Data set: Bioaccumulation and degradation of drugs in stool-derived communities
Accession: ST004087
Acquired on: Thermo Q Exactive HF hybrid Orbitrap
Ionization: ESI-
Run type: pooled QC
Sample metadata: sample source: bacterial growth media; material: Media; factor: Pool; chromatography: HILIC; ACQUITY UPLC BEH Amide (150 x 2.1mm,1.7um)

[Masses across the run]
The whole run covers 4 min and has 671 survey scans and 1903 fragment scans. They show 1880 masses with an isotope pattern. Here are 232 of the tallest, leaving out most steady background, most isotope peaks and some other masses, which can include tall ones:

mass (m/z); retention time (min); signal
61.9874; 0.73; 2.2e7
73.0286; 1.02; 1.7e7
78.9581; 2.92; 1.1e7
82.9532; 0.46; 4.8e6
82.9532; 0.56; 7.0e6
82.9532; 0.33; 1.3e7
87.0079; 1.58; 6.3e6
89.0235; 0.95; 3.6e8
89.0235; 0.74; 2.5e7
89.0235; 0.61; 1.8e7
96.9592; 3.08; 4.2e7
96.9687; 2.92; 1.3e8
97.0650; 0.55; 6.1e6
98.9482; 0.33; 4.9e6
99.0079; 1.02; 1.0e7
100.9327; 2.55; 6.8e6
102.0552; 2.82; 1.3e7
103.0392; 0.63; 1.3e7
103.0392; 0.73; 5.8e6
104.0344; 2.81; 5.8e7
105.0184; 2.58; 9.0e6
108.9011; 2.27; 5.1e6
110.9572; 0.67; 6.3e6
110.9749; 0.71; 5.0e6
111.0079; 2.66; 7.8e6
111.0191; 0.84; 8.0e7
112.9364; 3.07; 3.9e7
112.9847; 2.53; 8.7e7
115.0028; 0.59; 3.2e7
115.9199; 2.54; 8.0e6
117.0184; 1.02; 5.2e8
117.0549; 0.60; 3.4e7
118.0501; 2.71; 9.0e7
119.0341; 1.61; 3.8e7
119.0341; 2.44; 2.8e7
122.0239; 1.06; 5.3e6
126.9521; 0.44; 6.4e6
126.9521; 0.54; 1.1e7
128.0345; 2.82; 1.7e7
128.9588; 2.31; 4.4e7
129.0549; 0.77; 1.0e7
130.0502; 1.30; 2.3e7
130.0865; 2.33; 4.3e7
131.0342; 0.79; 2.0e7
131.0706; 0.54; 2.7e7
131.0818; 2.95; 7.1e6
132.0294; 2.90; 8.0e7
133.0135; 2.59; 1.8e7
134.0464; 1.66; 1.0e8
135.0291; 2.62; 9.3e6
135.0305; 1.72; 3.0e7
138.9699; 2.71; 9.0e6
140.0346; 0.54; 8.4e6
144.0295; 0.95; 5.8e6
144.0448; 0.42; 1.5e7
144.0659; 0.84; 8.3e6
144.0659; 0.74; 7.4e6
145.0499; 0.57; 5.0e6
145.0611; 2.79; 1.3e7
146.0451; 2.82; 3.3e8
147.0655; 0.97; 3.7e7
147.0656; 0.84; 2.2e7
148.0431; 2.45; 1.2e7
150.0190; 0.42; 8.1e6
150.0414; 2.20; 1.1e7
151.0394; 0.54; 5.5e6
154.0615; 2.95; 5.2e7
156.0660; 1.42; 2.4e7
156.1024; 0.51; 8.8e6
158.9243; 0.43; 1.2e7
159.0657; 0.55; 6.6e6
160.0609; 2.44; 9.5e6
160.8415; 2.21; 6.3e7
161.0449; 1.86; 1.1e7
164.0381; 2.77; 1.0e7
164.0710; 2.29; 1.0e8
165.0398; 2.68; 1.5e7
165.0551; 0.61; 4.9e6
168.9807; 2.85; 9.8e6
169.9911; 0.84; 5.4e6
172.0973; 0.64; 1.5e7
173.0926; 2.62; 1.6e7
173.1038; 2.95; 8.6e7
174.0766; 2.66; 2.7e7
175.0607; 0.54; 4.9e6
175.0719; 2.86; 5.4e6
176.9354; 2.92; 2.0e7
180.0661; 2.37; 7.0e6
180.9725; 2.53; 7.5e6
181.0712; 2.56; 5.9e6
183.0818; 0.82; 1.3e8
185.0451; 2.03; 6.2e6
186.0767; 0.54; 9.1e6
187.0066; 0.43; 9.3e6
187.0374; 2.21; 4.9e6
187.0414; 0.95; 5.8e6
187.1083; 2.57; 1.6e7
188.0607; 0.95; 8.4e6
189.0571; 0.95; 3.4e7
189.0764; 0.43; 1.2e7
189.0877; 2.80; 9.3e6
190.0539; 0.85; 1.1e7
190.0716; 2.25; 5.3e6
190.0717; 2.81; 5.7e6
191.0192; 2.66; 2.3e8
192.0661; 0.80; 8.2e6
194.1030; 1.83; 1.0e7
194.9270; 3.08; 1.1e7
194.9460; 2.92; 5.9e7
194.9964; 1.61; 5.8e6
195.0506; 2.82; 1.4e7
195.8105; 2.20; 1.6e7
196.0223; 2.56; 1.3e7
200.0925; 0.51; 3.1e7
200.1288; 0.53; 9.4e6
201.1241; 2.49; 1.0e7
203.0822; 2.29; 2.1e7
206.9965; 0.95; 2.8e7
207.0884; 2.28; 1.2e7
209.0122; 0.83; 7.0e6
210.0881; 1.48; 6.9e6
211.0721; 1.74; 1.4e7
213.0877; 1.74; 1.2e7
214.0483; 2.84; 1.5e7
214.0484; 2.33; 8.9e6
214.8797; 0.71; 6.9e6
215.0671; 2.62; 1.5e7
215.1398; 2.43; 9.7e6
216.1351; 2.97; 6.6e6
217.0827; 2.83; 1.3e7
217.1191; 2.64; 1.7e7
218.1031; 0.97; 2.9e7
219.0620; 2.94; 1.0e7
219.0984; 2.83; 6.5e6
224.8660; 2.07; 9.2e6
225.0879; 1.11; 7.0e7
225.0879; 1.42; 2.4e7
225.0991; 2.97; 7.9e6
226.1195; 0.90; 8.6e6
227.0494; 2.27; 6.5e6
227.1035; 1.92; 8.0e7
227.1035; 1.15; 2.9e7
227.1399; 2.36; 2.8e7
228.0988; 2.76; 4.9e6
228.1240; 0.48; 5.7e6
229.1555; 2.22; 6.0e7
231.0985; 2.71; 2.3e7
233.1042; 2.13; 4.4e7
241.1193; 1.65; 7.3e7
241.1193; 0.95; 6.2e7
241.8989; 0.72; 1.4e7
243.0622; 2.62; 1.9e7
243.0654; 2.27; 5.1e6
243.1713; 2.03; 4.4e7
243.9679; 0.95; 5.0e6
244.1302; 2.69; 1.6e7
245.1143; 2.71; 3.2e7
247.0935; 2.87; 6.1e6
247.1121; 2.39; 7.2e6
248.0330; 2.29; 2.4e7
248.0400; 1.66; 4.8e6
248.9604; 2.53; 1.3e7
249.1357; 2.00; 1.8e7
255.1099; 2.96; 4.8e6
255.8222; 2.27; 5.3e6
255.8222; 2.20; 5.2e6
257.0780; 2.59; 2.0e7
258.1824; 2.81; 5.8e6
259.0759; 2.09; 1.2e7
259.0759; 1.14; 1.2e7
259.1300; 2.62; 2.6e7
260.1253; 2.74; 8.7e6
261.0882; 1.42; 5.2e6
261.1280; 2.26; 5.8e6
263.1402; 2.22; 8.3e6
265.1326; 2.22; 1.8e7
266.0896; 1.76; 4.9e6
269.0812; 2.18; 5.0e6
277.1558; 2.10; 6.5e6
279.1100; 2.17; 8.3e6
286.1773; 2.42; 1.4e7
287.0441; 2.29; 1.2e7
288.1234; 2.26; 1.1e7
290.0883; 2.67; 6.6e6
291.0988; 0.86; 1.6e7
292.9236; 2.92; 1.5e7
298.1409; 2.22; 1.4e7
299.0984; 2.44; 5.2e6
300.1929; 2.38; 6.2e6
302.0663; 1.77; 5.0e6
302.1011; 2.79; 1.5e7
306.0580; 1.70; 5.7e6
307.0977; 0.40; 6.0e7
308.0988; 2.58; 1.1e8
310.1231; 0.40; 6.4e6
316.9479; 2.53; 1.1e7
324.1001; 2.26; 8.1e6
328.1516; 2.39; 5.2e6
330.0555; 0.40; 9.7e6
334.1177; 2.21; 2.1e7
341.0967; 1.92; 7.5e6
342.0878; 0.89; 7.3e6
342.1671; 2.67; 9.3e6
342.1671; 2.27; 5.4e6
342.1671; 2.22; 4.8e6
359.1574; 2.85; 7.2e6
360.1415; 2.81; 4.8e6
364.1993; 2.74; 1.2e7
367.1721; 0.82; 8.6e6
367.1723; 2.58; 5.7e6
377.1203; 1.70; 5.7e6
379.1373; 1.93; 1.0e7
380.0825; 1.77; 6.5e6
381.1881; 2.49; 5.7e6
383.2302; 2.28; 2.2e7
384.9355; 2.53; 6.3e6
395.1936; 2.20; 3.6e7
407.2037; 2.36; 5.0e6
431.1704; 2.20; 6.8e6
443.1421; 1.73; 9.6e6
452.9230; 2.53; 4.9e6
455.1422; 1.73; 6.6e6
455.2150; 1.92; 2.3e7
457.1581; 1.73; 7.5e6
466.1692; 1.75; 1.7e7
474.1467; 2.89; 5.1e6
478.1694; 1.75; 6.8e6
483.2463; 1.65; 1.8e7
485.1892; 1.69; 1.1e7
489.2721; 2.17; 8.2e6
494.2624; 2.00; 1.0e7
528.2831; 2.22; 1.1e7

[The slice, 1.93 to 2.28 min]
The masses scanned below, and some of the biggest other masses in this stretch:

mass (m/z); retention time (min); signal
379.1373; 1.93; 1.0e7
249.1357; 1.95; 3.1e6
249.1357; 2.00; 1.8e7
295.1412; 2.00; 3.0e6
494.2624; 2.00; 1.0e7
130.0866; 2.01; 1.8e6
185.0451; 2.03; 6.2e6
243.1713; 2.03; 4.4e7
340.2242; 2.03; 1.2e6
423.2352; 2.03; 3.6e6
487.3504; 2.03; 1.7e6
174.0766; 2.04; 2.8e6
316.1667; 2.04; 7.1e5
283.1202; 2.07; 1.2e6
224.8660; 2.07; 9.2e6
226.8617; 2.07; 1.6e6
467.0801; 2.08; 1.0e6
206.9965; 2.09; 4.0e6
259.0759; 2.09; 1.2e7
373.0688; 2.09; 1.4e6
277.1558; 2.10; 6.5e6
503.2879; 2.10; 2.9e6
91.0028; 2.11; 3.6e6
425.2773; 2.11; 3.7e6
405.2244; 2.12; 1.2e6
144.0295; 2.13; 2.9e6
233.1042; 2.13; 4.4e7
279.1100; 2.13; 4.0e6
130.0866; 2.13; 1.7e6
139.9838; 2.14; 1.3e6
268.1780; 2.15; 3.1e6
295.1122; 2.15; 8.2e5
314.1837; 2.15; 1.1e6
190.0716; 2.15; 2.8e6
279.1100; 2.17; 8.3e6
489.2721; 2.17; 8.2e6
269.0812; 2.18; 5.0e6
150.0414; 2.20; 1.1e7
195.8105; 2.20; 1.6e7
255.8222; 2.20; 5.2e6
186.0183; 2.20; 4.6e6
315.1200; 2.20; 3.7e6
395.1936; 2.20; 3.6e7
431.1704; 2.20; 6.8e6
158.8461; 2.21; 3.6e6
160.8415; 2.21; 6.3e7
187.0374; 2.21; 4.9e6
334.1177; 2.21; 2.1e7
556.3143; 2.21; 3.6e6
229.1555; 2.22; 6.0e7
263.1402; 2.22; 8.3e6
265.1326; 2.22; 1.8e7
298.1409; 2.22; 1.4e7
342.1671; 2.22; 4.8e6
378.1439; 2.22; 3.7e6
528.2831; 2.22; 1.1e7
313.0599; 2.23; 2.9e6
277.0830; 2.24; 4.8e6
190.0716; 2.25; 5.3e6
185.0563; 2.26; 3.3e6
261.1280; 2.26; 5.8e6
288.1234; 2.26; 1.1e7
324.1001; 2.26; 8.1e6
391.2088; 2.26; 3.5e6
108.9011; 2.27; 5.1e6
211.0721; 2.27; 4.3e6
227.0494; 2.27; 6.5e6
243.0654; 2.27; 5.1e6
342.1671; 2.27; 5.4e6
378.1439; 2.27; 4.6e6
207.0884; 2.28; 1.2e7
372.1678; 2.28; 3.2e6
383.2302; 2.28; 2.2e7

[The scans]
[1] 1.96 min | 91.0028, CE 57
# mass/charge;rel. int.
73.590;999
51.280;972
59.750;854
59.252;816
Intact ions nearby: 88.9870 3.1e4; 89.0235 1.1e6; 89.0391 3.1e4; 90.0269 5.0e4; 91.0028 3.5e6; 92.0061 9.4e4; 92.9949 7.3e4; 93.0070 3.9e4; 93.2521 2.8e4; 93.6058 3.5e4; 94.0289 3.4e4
Likely inorganic or metal-containing ion. This scan alone may not settle the call.

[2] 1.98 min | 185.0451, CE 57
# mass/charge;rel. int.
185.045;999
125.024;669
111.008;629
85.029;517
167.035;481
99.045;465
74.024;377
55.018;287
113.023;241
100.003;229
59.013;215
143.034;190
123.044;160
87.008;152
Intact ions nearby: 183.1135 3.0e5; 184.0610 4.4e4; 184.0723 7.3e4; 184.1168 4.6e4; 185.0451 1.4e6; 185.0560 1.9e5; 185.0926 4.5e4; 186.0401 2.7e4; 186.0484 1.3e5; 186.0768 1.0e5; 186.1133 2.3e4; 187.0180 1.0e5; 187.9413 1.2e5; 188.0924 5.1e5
Precursor ion composition C8H9O5-; no structure assigned.
Peak assignments:
- 55.018: C3H3O-
- 59.013: C2H3O2-
- 85.029: C4H5O2-
- 87.008: C3H3O3- (C5H6O2 lost)
- 99.045: C5H7O2- (C3H2O3 lost)
- 111.008: C5H3O3- (C3H6O2 lost)
- 113.023: C5H5O3- (C3H4O2 lost)
- 123.044: C7H7O2- (CH2O3 lost)
- 125.024: C6H5O3- (C2H4O2 lost)
- 143.034: C6H7O4- (C2H2O lost)
- 167.035: C8H7O4- (H2O lost)
- 185.045: C8H9O5- (precursor)

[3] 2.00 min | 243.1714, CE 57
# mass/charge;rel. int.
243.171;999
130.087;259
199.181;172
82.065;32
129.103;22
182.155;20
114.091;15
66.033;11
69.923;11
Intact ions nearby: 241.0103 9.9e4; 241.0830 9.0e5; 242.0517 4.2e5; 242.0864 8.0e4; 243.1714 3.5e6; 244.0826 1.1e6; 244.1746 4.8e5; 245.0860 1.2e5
Composition C12H23N2O3-; not identified further. Likely class: Carboxylic acids and derivatives.
Peak assignments:
- 66.033: C4H4N-
- 82.065: C5H8N-
- 114.091: C6H12NO-
- 129.103: C6H13N2O-
- 130.087: C6H12NO2-
- 182.155: C11H20NO- (CH3NO2 lost)
- 199.181: C11H23N2O- (CO2 lost)
- 243.171: C12H23N2O3- (precursor)

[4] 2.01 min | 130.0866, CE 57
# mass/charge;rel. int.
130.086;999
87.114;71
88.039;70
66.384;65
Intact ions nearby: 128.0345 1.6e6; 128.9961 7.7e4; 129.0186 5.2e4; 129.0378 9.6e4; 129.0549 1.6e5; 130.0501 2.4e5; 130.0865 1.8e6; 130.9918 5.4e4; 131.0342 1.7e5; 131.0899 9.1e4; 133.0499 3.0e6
Best ion formula, uncertain: C6H12NO2-. This scan alone may not settle the call.

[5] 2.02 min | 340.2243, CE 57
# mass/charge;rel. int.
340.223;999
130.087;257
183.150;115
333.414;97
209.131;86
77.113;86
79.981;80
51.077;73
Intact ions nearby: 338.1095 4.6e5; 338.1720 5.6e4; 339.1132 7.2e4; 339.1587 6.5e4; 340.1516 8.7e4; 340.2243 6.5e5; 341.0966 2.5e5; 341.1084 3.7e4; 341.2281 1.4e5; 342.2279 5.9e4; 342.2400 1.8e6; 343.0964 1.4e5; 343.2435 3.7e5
Composition C17H30N3O4-; not identified further.

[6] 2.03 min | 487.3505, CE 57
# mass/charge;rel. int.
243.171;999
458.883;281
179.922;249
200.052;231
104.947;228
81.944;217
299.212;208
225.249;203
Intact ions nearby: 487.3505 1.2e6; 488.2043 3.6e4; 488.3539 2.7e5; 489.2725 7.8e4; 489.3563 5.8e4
Composition C24H47N4O6-; not identified further. Another ion of the same compound would help confirm this.

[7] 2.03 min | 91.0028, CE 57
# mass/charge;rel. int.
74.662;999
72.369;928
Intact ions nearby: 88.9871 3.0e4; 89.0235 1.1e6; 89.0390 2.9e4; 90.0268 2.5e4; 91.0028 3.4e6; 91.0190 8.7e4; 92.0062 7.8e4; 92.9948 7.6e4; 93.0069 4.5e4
Likely inorganic or metal-containing ion. This scan alone may not settle the call.

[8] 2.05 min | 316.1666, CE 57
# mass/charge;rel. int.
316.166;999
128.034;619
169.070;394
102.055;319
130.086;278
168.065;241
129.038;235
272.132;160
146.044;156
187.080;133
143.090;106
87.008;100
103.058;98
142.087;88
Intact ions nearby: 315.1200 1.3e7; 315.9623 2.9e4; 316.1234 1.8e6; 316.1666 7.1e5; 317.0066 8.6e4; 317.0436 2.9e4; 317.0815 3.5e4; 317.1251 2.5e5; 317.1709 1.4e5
Best ion formula, uncertain: C17H22N3O3-. The spectrum may be mixed.
Ranked candidates for C17H23N3O3 [M-H]-:
- CC(C)CC(NC(=O)C(N)Cc1c[nH]c2ccccc12)C(=O)O, p=7%
- tryptophylisoleucine, CCC(C)C(NC(=O)C(N)Cc1c[nH]c2ccccc12)C(=O)O, p=5%
- not listed, p=88%
Peak assignments:
- 87.008: C3H3O3-
- 102.055: C4H8NO2-
- 128.034: C5H6NO3-
- 130.086: C6H12NO2-
- 142.087: C7H12NO2-
- 168.065: C8H10NO3-
- 316.166: C17H22N3O3- (precursor)

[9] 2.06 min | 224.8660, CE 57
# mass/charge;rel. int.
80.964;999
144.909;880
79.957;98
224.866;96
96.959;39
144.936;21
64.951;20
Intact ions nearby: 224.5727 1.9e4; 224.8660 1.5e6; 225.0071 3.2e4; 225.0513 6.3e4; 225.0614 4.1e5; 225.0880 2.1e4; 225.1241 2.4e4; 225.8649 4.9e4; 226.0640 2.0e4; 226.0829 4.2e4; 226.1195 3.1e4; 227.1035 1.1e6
Likely inorganic or metal-containing ion.

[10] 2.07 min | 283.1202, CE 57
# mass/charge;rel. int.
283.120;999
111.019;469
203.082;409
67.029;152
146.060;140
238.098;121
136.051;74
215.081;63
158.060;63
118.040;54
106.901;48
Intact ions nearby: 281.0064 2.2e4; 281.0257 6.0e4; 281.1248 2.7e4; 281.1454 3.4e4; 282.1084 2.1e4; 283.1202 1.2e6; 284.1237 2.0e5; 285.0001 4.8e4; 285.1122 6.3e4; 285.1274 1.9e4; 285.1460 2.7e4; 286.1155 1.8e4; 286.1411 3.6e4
Likely CYCLO(-HIS-PHE), O=C1NC(Cc2cnc[nH]2)C(=O)NC1Cc1ccccc1 or a close isomer (C15H16N4O2, [M-H]-). Likely class: Carboxylic acids and derivatives.
Peak assignments:
- 67.029: C3H3N2-
- 111.019: C4H3N2O2-
- 118.040: C6H4N3-
- 136.051: C6H6N3O-
- 146.060: C9H8NO-
- 158.060: C10H8NO-
- 203.082: C11H11N2O2- (C4H4N2 lost)
- 215.081: C12H11N2O2- (C3H4N2 lost)
- 238.098: C14H12N3O- (CH3NO lost)
- 283.120: C15H15N4O2- (precursor)

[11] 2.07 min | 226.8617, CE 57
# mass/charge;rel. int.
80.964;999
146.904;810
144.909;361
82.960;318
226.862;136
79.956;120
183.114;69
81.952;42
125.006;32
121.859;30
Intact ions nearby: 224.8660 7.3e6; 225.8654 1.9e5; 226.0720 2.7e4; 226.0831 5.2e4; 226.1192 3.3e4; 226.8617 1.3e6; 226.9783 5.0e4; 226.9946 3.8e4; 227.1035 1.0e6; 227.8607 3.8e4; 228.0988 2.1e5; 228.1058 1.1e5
Likely inorganic or metal-containing ion.

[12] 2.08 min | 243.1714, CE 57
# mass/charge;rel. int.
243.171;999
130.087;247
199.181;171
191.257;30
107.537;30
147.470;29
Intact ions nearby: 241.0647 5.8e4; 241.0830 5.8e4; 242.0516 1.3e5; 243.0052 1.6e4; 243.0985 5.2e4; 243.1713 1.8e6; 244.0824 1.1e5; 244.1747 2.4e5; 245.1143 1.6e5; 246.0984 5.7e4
Likely formula C12H24N2O3 ([M-H]-, ion C12H23N2O3-). Likely class: Carboxylic acids and derivatives.
Peak assignments:
- 130.087: C6H12NO2-
- 199.181: C11H23N2O- (CO2 lost)
- 243.171: C12H23N2O3- (precursor)

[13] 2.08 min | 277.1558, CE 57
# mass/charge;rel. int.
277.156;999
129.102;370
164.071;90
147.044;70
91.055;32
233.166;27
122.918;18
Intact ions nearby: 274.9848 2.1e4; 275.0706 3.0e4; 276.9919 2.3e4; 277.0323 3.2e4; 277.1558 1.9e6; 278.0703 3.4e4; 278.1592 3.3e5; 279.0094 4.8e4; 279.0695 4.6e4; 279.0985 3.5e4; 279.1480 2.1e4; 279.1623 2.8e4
[M-H]- of C15H22N2O3: H-Ile-Phe, CCC(C)C(N)C(=O)NC(Cc1ccccc1)C(=O)O, or an isomer much like it. Likely class: Carboxylic acids and derivatives.
Peak assignments:
- 91.055: C7H7-
- 129.102: C6H13N2O-
- 147.044: C9H7O2-
- 164.071: C9H10NO2-
- 233.166: C14H21N2O- (CO2 lost)
- 277.156: C15H21N2O3- (precursor)

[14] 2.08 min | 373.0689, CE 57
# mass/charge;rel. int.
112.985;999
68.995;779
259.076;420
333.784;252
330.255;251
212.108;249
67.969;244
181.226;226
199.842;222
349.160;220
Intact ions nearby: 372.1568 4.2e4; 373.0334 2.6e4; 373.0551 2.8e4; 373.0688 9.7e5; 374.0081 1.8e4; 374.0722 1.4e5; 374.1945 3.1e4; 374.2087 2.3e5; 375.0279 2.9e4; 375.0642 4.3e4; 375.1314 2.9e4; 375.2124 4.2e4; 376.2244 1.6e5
Tentatively PyroGlu-Met, CSCCC(NC(=O)C1CCC(=O)N1)C(=O)O or a related isomer (C10H16N2O4S, [M+CF3COO]-). Likely class: Carboxylic acids and derivatives. Another ion of the same compound would help confirm this.
Peak assignments:
- 68.995: CF3-
- 112.985: C2F3O2-

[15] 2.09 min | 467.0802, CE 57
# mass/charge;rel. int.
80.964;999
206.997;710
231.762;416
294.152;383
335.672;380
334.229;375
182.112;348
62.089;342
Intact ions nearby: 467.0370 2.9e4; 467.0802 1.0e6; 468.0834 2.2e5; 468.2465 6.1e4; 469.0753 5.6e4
Likely inorganic or metal-containing ion. This scan alone may not settle the call.

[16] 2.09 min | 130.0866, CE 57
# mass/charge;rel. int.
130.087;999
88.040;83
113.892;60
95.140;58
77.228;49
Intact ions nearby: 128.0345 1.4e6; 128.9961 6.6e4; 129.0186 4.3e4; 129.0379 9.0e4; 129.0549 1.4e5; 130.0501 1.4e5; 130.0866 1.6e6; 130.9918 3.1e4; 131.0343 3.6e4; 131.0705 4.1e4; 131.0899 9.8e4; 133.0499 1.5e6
Composition C6H12NO2-; not identified further. This scan alone may not settle the call.

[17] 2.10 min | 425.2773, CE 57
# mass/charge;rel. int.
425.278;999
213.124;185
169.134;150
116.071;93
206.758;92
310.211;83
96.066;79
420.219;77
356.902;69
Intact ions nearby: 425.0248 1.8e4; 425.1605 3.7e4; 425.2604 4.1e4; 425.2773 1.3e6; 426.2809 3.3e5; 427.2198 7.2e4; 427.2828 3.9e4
Likely formula C21H38N4O5 ([M-H]-, ion C21H37N4O5-). This scan alone may not settle the call.
Ranked candidates for C21H38N4O5 [M-H]-:
- CC(C)CC(NC(=O)C(N)C(C)C)C(=O)N1CCCC1C(=O)NC(C(=O)O)C(C)C, p=8%
- CCC(C)C(NC(=O)C(N)C(C)C)C(=O)N1CCCC1C(=O)NC(C(=O)O)C(C)C (in silico), p=3%
- CC(C)CC(N)C(=O)NC(C(=O)N1CCCC1C(=O)NC(C(=O)O)C(C)C)C(C)C (in silico), p=3%
- not listed, p=86%
Peak assignments:
- 116.071: C5H10NO2-
- 169.134: C9H17N2O-
- 213.124: C10H17N2O3-
- 310.211: C16H28N3O3-
- 425.278: C21H37N4O5- (precursor)

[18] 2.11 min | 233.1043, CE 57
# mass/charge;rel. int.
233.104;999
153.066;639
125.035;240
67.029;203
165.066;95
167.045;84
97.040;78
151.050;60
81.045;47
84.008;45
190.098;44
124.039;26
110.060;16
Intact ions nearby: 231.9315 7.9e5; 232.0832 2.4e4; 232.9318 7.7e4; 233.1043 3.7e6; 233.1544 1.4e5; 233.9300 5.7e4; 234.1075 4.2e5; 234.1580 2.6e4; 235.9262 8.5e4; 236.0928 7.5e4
C11H14N4O2, [M-H]-: Cyclo(his-pro) or an isomer (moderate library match). O=C1NC(Cc2cnc[nH]2)C(=O)N2CCCC12. Class: Carboxylic acids and derivatives.
Peak assignments:
- 67.029: C3H3N2-
- 81.045: C4H5N2-
- 84.008: C3H2NO2-
- 97.040: C4H5N2O-
- 125.035: C5H5N2O2-
- 151.050: C7H7N2O2- (C4H6N2 lost)
- 153.066: C7H9N2O2- (C4H4N2 lost)
- 165.066: C8H9N2O2- (C3H4N2 lost)
- 190.098: C10H12N3O- (HNCO lost)
- 233.104: C11H13N4O2- (precursor)

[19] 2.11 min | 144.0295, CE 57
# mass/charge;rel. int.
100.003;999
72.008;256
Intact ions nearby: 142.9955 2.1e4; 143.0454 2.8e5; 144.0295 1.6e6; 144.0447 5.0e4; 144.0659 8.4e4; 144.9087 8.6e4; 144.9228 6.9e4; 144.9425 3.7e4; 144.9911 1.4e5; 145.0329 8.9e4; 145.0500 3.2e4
Likely formula C5H7NO4 ([M-H]-, ion C5H6NO4-).
Peak assignments:
- 72.008: C2H2NO2- (C3H4O2 lost)
- 100.003: C3H2NO3- (C2H4O lost)

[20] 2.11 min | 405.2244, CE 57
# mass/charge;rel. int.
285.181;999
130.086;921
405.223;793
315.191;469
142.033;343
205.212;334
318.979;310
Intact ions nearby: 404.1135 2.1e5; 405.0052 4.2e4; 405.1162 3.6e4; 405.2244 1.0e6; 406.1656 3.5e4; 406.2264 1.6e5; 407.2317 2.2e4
Likely formula C18H34N2O8 ([M-H]-, ion C18H33N2O8-). This scan alone may not settle the call.
Peak assignments:
- 130.086: C6H12NO2-
- 285.181: C14H25N2O4-
- 315.191: C15H27N2O5- (C3H6O3 lost)
- 405.223: C18H33N2O8- (precursor)

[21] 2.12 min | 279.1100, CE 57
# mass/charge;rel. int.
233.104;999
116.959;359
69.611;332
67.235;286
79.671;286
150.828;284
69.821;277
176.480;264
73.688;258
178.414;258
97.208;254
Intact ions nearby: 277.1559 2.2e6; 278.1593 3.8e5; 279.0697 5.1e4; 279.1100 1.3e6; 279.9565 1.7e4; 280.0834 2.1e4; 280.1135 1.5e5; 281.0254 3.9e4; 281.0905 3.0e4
Appears at about the same time as scan 18, and together they fit one molecule, C11H14N4O2, as [M-H]- there and [M+HCOO]- here. So this ion is probably C12H15N4O4-.

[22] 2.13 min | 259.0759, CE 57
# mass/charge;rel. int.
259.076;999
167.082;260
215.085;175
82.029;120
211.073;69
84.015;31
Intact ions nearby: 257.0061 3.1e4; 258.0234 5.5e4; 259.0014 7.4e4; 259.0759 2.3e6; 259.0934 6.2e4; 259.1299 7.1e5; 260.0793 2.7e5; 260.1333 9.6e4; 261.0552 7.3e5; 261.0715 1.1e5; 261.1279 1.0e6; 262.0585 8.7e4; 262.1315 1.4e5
Comes out with scan 14, and together they fit one molecule, C10H16N2O4S, as [M+CF3COO]- there and [M-H]- here. Likely PyroGlu-Met, CSCCC(NC(=O)C1CCC(=O)N1)C(=O)O or a close isomer (C10H16N2O4S, [M-H]-). Likely class: Carboxylic acids and derivatives.
Peak assignments:
- 82.029: C4H4NO-
- 167.082: C8H11N2O2- (C2H4O2S lost)
- 211.073: C9H11N2O4- (CH4S lost)
- 215.085: C9H15N2O2S- (CO2 lost)
- 259.076: C10H15N2O4S- (precursor)

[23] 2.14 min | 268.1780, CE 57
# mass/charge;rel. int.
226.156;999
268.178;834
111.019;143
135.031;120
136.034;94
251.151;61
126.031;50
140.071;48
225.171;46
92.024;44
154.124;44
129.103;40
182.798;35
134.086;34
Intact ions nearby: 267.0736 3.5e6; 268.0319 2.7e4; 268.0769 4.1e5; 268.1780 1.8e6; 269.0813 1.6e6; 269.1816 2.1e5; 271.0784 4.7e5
Likely formula C12H23N5O2 ([M-H]-, ion C12H22N5O2-). Likely class: Carboxylic acids and derivatives.
Ranked candidates for C12H23N5O2 [M-H]-:
- cyclo(L-Leu-Arg), CC(C)CC1NC(=O)C(CCCNC(=N)N)NC1=O, p=31%
- CCC(C)C1NC(=O)C(CCCNC(=N)N)NC1=O (in silico), p=4%
- not listed, p=65%
Peak assignments:
- 92.024: C4H2N3-
- 111.019: C4H3N2O2-
- 126.031: C4H4N3O2-
- 135.031: C5H3N4O-
- 140.071: C7H10NO2-
- 154.124: C9H16NO-
- 225.171: C11H21N4O- (HNCO lost)
- 226.156: C11H20N3O2- (CH2N2 lost)
- 251.151: C12H19N4O2- (NH3 lost)
- 268.178: C12H22N5O2- (precursor)

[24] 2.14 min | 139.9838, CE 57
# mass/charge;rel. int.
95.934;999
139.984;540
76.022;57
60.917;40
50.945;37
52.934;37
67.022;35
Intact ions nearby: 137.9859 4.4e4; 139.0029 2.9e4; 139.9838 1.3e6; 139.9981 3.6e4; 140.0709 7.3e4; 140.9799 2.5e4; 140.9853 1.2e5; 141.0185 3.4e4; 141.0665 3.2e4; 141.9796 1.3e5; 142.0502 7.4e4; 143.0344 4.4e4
Likely formula C2H7NO2S2 ([M-H]-, ion C2H6NO2S2-). This scan alone may not settle the call.
Ranked candidates for C2H7NO2S2 [M-H]-:
- [hydroxysulfonothioyl(methyl)amino]methane, CN(C)S(=O)(O)=S, p=46%
- Thiotaurine, NCCS(=O)(O)=S, p=11%
- (hydroxysulfonothioylamino)ethane, CCNS(=O)(O)=S, p=4%
- not listed, p=39%
Peak assignments:
- 76.022: C2H6NS- (O2S lost)
- 139.984: C2H6NO2S2- (precursor)

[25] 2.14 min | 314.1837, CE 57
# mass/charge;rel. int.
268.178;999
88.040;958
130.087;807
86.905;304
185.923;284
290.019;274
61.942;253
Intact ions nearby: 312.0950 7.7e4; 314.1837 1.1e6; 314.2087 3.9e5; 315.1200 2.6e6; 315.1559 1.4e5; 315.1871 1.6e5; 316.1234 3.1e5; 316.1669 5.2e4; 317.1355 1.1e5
Appears at about the same time as scan 23, and together they fit one molecule, C12H23N5O2, as [M-H]- there and [M+HCOO]- here. The ion is then C13H24N5O4-.

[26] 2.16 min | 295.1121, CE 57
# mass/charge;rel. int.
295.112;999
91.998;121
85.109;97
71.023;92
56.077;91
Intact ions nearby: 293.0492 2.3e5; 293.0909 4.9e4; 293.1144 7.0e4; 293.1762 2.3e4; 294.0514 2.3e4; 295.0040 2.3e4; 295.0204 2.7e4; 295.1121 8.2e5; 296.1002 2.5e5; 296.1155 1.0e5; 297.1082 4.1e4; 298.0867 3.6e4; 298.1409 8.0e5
Best ion formula, uncertain: C14H19N2O3S-. This scan alone may not settle the call.

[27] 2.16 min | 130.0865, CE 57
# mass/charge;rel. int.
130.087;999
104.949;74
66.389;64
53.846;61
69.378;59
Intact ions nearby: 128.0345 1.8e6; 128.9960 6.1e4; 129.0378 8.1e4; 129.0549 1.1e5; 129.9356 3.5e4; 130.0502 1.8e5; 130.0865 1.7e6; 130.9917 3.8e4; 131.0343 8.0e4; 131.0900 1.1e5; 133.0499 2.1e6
Best ion formula, uncertain: C6H12NO2-. May be an in-source fragment.

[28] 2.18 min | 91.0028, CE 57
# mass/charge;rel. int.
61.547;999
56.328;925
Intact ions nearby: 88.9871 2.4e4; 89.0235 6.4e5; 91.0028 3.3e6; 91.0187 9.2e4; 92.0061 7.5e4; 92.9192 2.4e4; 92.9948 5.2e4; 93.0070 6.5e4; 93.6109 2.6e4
Likely inorganic or metal-containing ion. This scan alone may not settle the call.

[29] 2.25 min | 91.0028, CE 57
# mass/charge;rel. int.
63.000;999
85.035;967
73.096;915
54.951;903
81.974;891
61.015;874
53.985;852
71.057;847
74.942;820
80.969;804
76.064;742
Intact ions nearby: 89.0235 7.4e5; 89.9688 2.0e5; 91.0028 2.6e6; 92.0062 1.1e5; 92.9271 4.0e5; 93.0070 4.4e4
Likely inorganic or metal-containing ion. This scan alone may not settle the call.

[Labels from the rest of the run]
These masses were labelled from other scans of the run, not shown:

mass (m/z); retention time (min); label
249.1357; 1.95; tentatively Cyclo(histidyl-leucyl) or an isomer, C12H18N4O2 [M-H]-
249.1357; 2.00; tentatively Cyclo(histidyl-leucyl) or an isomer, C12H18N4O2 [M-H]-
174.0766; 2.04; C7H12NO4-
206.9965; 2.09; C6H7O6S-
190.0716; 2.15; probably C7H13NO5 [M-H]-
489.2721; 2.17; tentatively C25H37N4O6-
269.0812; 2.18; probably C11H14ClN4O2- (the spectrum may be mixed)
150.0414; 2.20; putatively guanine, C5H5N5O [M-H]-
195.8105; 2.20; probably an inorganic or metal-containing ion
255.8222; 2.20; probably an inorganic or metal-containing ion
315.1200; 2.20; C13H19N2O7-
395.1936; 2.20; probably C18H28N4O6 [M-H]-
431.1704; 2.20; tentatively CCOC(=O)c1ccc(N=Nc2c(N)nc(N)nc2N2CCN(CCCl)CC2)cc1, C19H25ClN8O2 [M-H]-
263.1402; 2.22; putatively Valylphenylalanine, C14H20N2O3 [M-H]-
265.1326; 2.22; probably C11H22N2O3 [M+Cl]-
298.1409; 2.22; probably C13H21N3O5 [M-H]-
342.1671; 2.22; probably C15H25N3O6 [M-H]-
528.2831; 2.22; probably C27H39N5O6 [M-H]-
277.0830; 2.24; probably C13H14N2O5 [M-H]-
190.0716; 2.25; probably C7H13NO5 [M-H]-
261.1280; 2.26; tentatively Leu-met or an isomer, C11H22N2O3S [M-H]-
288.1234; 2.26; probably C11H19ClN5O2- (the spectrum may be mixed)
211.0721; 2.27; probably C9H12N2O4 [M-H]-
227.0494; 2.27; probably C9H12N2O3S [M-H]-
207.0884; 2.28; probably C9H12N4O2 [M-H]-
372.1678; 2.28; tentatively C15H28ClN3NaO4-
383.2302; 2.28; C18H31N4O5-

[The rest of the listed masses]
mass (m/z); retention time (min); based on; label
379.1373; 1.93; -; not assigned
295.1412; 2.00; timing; probably [M+HCOO]- of the molecule that gives 249.1357 (tentatively Cyclo(histidyl-leucyl) or an isomer)
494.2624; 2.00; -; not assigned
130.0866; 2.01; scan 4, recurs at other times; tentatively C6H12NO2- (perhaps background, or a peak's tail)
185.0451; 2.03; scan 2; C8H9O5-
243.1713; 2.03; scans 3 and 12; probably C12H24N2O3 [M-H]-
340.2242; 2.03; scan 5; probably C17H30N3O4-
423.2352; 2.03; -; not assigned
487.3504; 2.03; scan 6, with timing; probably [2M-H]- of the molecule that gives 243.1713 (C12H24N2O3)
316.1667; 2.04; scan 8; tentatively C17H22N3O3- (the spectrum may be mixed)
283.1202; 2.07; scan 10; likely CYCLO(-HIS-PHE) or an isomer, C15H16N4O2 [M-H]-
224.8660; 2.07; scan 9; probably an inorganic or metal-containing ion
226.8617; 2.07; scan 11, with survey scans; probably an isotope peak of 224.8660
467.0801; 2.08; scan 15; probably an inorganic or metal-containing ion
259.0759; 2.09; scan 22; likely PyroGlu-Met or an isomer, C10H16N2O4S [M-H]-
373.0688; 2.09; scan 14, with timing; probably [M+CF3COO]- of the molecule that gives 259.0759 (likely PyroGlu-Met or an isomer)
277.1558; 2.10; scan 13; H-Ile-Phe or an isomer, C15H22N2O3 [M-H]-
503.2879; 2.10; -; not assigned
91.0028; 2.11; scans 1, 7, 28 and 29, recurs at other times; probably an inorganic or metal-containing ion (perhaps background, or a peak's tail)
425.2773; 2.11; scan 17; probably C21H38N4O5 [M-H]-
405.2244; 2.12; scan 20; probably C18H34N2O8 [M-H]-
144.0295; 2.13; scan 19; probably C5H7NO4 [M-H]-
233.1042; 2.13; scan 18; tentatively Cyclo(his-pro) or an isomer, C11H14N4O2 [M-H]-
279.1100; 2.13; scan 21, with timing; probably [M+HCOO]- of the molecule that gives 233.1042 (tentatively Cyclo(his-pro) or an isomer)
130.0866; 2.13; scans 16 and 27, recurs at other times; probably C6H12NO2- (perhaps background, or a peak's tail)
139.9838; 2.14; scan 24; probably C2H7NO2S2 [M-H]-
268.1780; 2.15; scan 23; probably C12H23N5O2 [M-H]-
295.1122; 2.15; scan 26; tentatively C14H19N2O3S-
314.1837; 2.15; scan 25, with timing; probably [M+HCOO]- of the molecule that gives 268.1780 (C12H23N5O2)
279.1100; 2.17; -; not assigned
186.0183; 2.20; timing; probably [M+Cl]- of the molecule that gives 150.0414 (putatively guanine)
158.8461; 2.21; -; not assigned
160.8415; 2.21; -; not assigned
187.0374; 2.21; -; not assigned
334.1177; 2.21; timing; probably [M+Cl]- of the molecule that gives 298.1409 (C13H21N3O5)
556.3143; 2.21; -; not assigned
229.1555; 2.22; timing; probably [M-H]- of the molecule that gives 265.1326 (C11H22N2O3)
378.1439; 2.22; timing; probably [M+Cl]- of the molecule that gives 342.1671 (C15H25N3O6)
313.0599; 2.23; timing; probably [M+Cl]- of the molecule that gives 277.0830 (C13H14N2O5)
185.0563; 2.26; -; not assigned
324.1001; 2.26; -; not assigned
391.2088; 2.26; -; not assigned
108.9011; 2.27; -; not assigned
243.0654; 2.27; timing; probably [M+Cl]- of the molecule that gives 207.0884 (C9H12N4O2)
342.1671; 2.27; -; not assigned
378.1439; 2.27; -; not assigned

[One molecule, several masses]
- At 2.00 min, 2 masses probably come from one molecule, tentatively Cyclo(histidyl-leucyl) or an isomer (C12H18N4O2): 249.1357 [M-H]- and 295.1412 [M+HCOO]-.
- At 2.03 min, 2 masses probably come from one molecule, C12H24N2O3: 243.1713 [M-H]- and 487.3504 [2M-H]-.
- At 2.09 min, 2 masses probably come from one molecule, likely PyroGlu-Met or an isomer (C10H16N2O4S): 259.0759 [M-H]- and 373.0688 [M+CF3COO]-.
- At 2.13 min, 2 masses probably come from one molecule, tentatively Cyclo(his-pro) or an isomer (C11H14N4O2): 233.1042 [M-H]- and 279.1100 [M+HCOO]-.
- At 2.15 min, 2 masses probably come from one molecule, C12H23N5O2: 268.1780 [M-H]- and 314.1837 [M+HCOO]-.
- At 2.20 min, 2 masses probably come from one molecule, putatively guanine (C5H5N5O): 150.0414 [M-H]- and 186.0183 [M+Cl]-.
- At 2.22 min, 2 masses probably come from one molecule, C11H22N2O3: 265.1326 [M+Cl]- and 229.1555 [M-H]-.
- At 2.22 min, 2 masses probably come from one molecule, C13H21N3O5: 298.1409 [M-H]- and 334.1177 [M+Cl]-.
- At 2.22 min, 2 masses probably come from one molecule, C15H25N3O6: 342.1671 [M-H]- and 378.1439 [M+Cl]-.
- At 2.24 min, 2 masses probably come from one molecule, C13H14N2O5: 277.0830 [M-H]- and 313.0599 [M+Cl]-.
- At 2.28 min, 2 masses probably come from one molecule, C9H12N4O2: 207.0884 [M-H]- and 243.0654 [M+Cl]-.